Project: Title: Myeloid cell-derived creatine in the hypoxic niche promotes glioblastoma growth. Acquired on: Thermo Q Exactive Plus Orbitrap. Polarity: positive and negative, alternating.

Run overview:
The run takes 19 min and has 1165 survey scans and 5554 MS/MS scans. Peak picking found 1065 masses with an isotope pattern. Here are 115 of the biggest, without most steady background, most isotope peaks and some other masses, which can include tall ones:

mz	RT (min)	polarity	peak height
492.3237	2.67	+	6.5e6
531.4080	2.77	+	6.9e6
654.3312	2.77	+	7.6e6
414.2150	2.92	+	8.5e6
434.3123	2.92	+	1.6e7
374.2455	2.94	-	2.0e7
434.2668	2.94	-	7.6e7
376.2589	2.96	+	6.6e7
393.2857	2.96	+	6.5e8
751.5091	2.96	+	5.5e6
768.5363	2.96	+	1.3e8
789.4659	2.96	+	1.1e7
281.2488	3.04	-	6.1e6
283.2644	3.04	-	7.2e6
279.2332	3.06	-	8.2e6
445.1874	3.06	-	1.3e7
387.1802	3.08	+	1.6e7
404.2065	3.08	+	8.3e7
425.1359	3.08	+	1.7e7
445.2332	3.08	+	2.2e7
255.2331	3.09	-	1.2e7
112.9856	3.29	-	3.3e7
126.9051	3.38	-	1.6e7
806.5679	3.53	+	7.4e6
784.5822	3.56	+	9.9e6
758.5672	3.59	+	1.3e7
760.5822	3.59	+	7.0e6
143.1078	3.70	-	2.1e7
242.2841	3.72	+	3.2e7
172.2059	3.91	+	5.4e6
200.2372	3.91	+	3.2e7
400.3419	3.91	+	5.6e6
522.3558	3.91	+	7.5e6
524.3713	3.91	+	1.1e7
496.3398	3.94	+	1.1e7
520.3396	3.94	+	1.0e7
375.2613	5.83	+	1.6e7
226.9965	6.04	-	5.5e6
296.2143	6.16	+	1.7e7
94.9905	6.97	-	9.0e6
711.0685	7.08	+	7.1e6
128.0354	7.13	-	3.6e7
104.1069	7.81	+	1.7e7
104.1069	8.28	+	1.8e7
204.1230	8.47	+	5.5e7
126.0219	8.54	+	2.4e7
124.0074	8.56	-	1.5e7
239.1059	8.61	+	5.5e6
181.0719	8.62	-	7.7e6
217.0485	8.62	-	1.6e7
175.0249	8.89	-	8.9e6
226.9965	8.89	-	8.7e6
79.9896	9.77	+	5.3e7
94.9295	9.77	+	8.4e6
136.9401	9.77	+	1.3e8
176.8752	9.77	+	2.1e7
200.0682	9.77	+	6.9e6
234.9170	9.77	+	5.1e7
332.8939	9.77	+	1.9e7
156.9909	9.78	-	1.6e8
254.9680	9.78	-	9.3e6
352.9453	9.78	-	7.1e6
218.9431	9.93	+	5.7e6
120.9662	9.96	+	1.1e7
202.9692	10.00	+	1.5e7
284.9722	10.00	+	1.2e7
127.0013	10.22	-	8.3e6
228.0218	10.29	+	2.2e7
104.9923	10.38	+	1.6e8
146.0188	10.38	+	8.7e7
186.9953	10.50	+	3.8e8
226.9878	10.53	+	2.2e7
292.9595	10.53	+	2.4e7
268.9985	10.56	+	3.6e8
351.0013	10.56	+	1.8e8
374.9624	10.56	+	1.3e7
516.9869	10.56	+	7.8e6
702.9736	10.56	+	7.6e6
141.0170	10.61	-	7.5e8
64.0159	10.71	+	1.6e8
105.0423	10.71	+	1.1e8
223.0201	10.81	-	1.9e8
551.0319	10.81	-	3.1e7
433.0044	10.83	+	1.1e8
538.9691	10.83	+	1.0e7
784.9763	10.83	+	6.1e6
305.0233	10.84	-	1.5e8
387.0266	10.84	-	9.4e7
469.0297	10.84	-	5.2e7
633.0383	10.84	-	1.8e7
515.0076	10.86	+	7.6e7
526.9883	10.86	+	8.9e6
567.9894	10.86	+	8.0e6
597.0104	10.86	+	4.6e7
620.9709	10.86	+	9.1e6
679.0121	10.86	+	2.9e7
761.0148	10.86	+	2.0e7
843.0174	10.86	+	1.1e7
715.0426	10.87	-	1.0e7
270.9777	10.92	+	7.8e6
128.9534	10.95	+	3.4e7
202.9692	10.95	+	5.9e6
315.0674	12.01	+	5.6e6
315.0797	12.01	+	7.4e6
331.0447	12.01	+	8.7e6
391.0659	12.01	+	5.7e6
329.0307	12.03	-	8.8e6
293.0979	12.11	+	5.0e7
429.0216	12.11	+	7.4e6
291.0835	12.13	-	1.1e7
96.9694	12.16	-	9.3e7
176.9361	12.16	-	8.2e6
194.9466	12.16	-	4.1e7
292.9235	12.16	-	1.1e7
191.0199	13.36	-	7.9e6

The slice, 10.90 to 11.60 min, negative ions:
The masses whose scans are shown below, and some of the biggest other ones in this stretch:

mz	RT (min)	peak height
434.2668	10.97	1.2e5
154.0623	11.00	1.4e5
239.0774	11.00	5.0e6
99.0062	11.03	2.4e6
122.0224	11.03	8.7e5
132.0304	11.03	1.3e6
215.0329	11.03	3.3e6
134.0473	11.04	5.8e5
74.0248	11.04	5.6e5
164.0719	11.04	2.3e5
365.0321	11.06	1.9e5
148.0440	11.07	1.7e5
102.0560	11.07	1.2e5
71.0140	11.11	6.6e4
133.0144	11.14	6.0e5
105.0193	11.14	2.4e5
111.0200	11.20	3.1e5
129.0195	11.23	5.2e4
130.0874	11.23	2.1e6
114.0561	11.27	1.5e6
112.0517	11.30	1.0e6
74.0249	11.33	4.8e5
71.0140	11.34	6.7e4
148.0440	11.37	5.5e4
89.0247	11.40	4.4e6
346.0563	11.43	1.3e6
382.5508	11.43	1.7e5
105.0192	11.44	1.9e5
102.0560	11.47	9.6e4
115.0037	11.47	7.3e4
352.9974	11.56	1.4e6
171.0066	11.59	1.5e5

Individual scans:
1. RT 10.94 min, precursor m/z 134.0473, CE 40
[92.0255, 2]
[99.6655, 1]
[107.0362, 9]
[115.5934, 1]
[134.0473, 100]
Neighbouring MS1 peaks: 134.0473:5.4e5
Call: Composition C5H4N5-; not identified further.
Peak formulas, by exact mass: m/z 134.0473 C5H4N5- precursor; m/z 107.0362 C4H3N4-; m/z 92.0255 C4H2N3-

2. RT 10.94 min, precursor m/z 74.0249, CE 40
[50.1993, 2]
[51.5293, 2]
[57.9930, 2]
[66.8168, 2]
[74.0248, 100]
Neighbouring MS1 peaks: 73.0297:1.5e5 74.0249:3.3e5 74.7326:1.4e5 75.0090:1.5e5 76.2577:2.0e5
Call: Ion formula probably C2H4NO2-. A better scan would help confirm this.

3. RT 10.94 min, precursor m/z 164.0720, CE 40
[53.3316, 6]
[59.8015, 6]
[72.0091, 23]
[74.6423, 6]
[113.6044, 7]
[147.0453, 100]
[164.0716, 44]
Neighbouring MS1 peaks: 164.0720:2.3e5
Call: Tentatively Phenylalanine, NC(Cc1ccccc1)C(=O)O (C9H11NO2, [M-H]-). Likely class: Carboxylic acids and derivatives.
Chance of each structure for C9H11NO2 [M-H]-: Phenylalanine, NC(Cc1ccccc1)C(=O)O, p=66%; other, p=34%
Peak formulas, by exact mass: m/z 164.0716 C9H10NO2- precursor; m/z 147.0453 C9H7O2-; m/z 72.0091 C2H2NO2-

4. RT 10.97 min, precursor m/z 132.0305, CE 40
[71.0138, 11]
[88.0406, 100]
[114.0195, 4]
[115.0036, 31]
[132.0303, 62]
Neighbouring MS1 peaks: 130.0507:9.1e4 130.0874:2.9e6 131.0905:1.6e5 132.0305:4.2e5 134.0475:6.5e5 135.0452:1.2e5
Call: Likely Aspartic acid, NC(CC(=O)O)C(=O)O (C4H7NO4, [M-H]-). Likely class: Carboxylic acids and derivatives.
Chance of each structure for C4H7NO4 [M-H]-: Aspartic acid, NC(CC(=O)O)C(=O)O, p=79%; other, p=21%
Peak formulas, by exact mass: m/z 132.0303 C4H6NO4- precursor; m/z 115.0036 C4H3O4-; m/z 114.0195 C4H4NO3-; m/z 88.0406 C3H6NO2-; m/z 71.0138 C3H3O2-

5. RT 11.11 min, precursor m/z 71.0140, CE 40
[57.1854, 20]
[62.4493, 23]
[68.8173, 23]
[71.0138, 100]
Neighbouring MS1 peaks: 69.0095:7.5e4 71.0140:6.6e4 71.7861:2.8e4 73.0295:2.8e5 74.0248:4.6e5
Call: Ion formula probably C3H3O2-. Another ion of the same compound would help confirm this.

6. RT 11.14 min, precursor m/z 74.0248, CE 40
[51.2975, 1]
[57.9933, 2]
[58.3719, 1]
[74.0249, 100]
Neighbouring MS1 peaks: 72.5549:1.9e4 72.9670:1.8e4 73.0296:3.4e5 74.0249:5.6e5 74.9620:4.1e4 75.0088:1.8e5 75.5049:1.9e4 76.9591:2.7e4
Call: Ion formula probably C2H4NO2-. A better scan would help confirm this.

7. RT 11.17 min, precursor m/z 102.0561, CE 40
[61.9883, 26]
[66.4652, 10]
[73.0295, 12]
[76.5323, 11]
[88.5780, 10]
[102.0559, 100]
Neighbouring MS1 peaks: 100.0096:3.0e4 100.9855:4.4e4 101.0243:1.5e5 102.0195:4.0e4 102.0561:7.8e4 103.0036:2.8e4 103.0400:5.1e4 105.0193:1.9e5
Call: Composition C4H8NO2-; not identified further.

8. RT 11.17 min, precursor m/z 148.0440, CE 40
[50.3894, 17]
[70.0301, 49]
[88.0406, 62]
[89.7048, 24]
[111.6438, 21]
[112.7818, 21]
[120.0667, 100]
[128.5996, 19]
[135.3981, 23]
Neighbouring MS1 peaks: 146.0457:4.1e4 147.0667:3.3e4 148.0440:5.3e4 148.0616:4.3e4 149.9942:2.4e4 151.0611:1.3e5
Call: Composition C5H10NO2S-; not identified further. Some main peaks are unassigned, so the spectrum may be mixed.

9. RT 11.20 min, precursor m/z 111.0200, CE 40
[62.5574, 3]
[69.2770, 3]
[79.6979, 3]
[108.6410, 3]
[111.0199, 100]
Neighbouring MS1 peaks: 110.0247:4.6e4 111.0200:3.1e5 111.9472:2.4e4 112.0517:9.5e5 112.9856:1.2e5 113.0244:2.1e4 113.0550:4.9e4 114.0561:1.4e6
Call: Ion formula probably C4H3N2O2-. A better scan would help confirm this.

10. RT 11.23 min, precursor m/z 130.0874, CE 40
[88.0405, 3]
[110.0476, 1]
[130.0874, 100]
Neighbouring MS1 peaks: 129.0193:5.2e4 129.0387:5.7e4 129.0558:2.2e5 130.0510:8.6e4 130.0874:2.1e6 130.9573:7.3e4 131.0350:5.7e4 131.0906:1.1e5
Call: Composition C6H12NO2-; not identified further. A better scan would help confirm this.
Peak formulas, by exact mass: m/z 130.0874 C6H12NO2- precursor; m/z 88.0405 C3H6NO2-

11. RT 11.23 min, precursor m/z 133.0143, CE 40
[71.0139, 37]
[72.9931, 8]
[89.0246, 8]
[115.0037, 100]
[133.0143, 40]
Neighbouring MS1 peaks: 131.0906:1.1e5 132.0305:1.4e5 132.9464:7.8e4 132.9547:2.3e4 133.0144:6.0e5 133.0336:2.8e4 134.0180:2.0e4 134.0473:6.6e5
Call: Composition C4H5O5-; not identified further. Likely class: Hydroxy acids and derivatives.
Peak formulas, by exact mass: m/z 133.0143 C4H5O5- precursor; m/z 115.0037 C4H3O4-; m/z 89.0246 C3H5O3-; m/z 72.9931 C2HO3-; m/z 71.0139 C3H3O2-

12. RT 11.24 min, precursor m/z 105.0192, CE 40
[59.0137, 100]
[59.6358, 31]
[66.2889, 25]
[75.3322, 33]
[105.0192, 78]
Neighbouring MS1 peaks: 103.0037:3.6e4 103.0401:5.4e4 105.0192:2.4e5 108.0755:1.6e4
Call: Composition C3H5O4-; not identified further. A better scan would help confirm this.
Peak formulas, by exact mass: m/z 105.0192 C3H5O4- precursor; m/z 59.0137 C2H3O2-

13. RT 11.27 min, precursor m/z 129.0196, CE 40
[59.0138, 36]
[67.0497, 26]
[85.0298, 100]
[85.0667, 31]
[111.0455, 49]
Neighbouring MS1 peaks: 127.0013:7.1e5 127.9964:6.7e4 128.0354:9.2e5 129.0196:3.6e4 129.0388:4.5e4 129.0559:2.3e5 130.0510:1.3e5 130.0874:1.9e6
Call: Likely formula C5H6O4 ([M-H]-, ion C5H5O4-). The spectrum may be mixed.
Chance of each structure for C5H6O4 [M-H]-: cyclopropane-1,2-dicarboxylic acid, O=C(O)C1CC1C(=O)O, p=24%; O=C1CCC(C(=O)O)O1, p=5%; other, p=71%
Peak formulas, by exact mass: m/z 85.0298 C4H5O2-; m/z 59.0138 C2H3O2-

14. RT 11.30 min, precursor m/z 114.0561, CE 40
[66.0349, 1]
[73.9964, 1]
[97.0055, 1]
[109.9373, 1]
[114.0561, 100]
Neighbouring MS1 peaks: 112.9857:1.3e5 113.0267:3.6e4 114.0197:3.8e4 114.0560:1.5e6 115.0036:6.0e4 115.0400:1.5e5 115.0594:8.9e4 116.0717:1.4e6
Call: Likely formula C5H9NO2 ([M-H]-, ion C5H8NO2-).

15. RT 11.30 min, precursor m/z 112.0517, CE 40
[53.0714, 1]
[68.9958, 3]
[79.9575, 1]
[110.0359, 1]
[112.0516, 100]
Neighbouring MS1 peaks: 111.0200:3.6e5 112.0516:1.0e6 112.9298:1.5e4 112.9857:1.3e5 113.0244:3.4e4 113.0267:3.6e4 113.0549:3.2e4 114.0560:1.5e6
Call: Ion formula probably C4H6N3O-.

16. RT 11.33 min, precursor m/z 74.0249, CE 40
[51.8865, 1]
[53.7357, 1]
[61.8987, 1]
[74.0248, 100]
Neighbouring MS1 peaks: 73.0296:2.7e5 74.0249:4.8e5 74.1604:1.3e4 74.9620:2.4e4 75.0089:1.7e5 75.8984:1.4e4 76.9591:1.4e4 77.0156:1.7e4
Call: Composition C2H4NO2-; not identified further. May be an in-source fragment.

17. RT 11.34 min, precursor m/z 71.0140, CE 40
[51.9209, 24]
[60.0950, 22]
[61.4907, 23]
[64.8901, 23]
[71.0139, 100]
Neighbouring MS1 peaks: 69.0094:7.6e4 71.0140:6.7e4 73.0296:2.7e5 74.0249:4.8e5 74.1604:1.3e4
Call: Ion formula probably C3H3O2-. Another ion of the same compound would help confirm this.

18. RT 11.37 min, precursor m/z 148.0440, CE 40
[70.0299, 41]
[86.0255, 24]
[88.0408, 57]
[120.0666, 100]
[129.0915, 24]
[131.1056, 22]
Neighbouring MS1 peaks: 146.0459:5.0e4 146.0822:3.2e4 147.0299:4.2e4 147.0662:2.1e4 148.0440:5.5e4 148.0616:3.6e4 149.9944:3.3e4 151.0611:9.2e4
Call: Composition C5H10NO2S-; not identified further. Some main peaks are unassigned, so the spectrum may be mixed.

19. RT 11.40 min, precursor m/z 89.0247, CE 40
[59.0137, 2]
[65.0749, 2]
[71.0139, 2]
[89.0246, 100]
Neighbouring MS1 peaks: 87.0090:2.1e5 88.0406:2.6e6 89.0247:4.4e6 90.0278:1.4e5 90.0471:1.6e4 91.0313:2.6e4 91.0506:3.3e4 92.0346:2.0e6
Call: Ion formula probably C3H5O3-.
Chance of each structure for C3H6O3 [M-H]-: 2-(hydroxymethyl)oxiran-2-ol, OCC1(O)CO1, p=24%; Glyceraldehyde, O=CC(O)CO, p=10%; 3-(hydroxymethyl)oxiran-2-ol, OCC1OC1O, p=9%; other, p=57%
Peak formulas, by exact mass: m/z 89.0246 C3H5O3- precursor; m/z 71.0139 C3H3O2-; m/z 59.0137 C2H3O2-

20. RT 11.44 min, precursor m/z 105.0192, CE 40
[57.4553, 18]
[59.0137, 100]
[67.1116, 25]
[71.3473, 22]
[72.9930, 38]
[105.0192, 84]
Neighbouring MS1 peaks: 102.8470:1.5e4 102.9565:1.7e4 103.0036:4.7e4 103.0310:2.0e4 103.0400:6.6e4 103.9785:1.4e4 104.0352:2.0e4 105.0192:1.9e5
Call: Composition C3H5O4-; not identified further. Likely class: Organooxygen compounds.
Peak formulas, by exact mass: m/z 105.0192 C3H5O4- precursor; m/z 72.9930 C2HO3-; m/z 59.0137 C2H3O2-

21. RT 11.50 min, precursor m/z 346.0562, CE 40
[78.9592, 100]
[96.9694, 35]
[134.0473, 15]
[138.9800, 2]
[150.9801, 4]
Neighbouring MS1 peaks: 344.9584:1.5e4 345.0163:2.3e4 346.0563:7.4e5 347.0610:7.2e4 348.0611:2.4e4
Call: C10H14N5O7P, seen as [M-H]-. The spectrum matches adenosine 5'-monophosphate, Nc1ncnc2c1ncn2C1OC(COP(=O)(O)O)C(O)C1O (MSI level 2). Ambiguous: 2'-Deoxyguanosine 5'-monophosphate (Nc1nc(=O)c2ncn(C3CC(O)C(COP(=O)(O)O)O3)c2[nH]1) fits too. Compound class: Purine nucleotides.
Peak formulas, by exact mass: m/z 150.9801 C3H4O5P-; m/z 138.9800 C2H4O5P-; m/z 134.0473 C5H4N5-; m/z 96.9694 H2O4P-; m/z 78.9592 O3P-

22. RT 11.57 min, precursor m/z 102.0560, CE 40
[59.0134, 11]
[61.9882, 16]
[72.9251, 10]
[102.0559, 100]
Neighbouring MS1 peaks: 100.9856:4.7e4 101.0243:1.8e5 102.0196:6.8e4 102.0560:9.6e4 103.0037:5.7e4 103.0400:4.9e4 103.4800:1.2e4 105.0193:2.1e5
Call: Composition C4H8NO2-; not identified further.

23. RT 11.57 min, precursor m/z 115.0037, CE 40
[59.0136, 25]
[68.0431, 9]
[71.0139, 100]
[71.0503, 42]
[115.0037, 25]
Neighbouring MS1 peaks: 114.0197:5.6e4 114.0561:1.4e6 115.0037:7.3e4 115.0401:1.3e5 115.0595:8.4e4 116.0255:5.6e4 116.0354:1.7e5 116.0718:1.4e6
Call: [M-H]- of C4H4O4; a weak lead is Fumaric acid, O=C(O)C=CC(=O)O or something close to it. The spectrum may be mixed.
Chance of each structure for C4H4O4 [M-H]-: Fumaric acid, O=C(O)C=CC(=O)O, p=45%; other, p=55%
Peak formulas, by exact mass: m/z 115.0037 C4H3O4- precursor; m/z 71.0139 C3H3O2-; m/z 59.0136 C2H3O2-

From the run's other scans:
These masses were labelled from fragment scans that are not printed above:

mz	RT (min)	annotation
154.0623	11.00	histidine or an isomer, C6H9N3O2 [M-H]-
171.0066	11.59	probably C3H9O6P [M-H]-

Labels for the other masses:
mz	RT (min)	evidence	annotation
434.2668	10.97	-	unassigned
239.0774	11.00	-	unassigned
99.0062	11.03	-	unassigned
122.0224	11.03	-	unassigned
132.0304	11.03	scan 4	likely Aspartic acid, C4H7NO4 [M-H]-
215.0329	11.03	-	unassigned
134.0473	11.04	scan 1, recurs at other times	C5H4N5- (perhaps background, or a peak's tail)
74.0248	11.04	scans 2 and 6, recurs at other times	tentatively C2H4NO2- (perhaps background, or a peak's tail)
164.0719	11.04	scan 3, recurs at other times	tentatively Phenylalanine, C9H11NO2 [M-H]- (perhaps background, or a peak's tail)
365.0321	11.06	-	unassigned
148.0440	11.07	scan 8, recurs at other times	probably C5H10NO2S- (the spectrum may be mixed) (perhaps background, or a peak's tail)
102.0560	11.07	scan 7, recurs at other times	probably C4H8NO2- (perhaps background, or a peak's tail)
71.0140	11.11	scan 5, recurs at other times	tentatively C3H3O2- (perhaps background, or a peak's tail)
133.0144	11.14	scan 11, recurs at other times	C4H5O5- (perhaps background, or a peak's tail)
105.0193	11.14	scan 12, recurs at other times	probably C3H5O4- (perhaps background, or a peak's tail)
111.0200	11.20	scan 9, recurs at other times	tentatively C4H3N2O2- (perhaps background, or a peak's tail)
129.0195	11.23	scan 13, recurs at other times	probably C5H6O4 [M-H]- (the spectrum may be mixed) (perhaps background, or a peak's tail)
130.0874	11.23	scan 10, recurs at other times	probably C6H12NO2- (perhaps background, or a peak's tail)
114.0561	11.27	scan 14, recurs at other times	probably C5H9NO2 [M-H]- (perhaps background, or a peak's tail)
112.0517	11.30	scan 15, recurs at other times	tentatively C4H6N3O- (perhaps background, or a peak's tail)
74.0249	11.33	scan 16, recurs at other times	probably C2H4NO2- (perhaps background, or a peak's tail)
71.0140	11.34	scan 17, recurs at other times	tentatively C3H3O2- (perhaps background, or a peak's tail)
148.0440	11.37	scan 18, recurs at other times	probably C5H10NO2S- (the spectrum may be mixed) (perhaps background, or a peak's tail)
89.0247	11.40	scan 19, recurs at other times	tentatively C3H5O3- (perhaps background, or a peak's tail)
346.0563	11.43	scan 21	putatively adenosine 5'-monophosphate or an isomer, C10H14N5O7P [M-H]-
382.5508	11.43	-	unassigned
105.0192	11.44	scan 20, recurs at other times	C3H5O4- (perhaps background, or a peak's tail)
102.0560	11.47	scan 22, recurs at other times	probably C4H8NO2- (perhaps background, or a peak's tail)
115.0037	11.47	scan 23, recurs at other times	tentatively Fumaric acid or an isomer, C4H4O4 [M-H]- (the spectrum may be mixed) (perhaps background, or a peak's tail)
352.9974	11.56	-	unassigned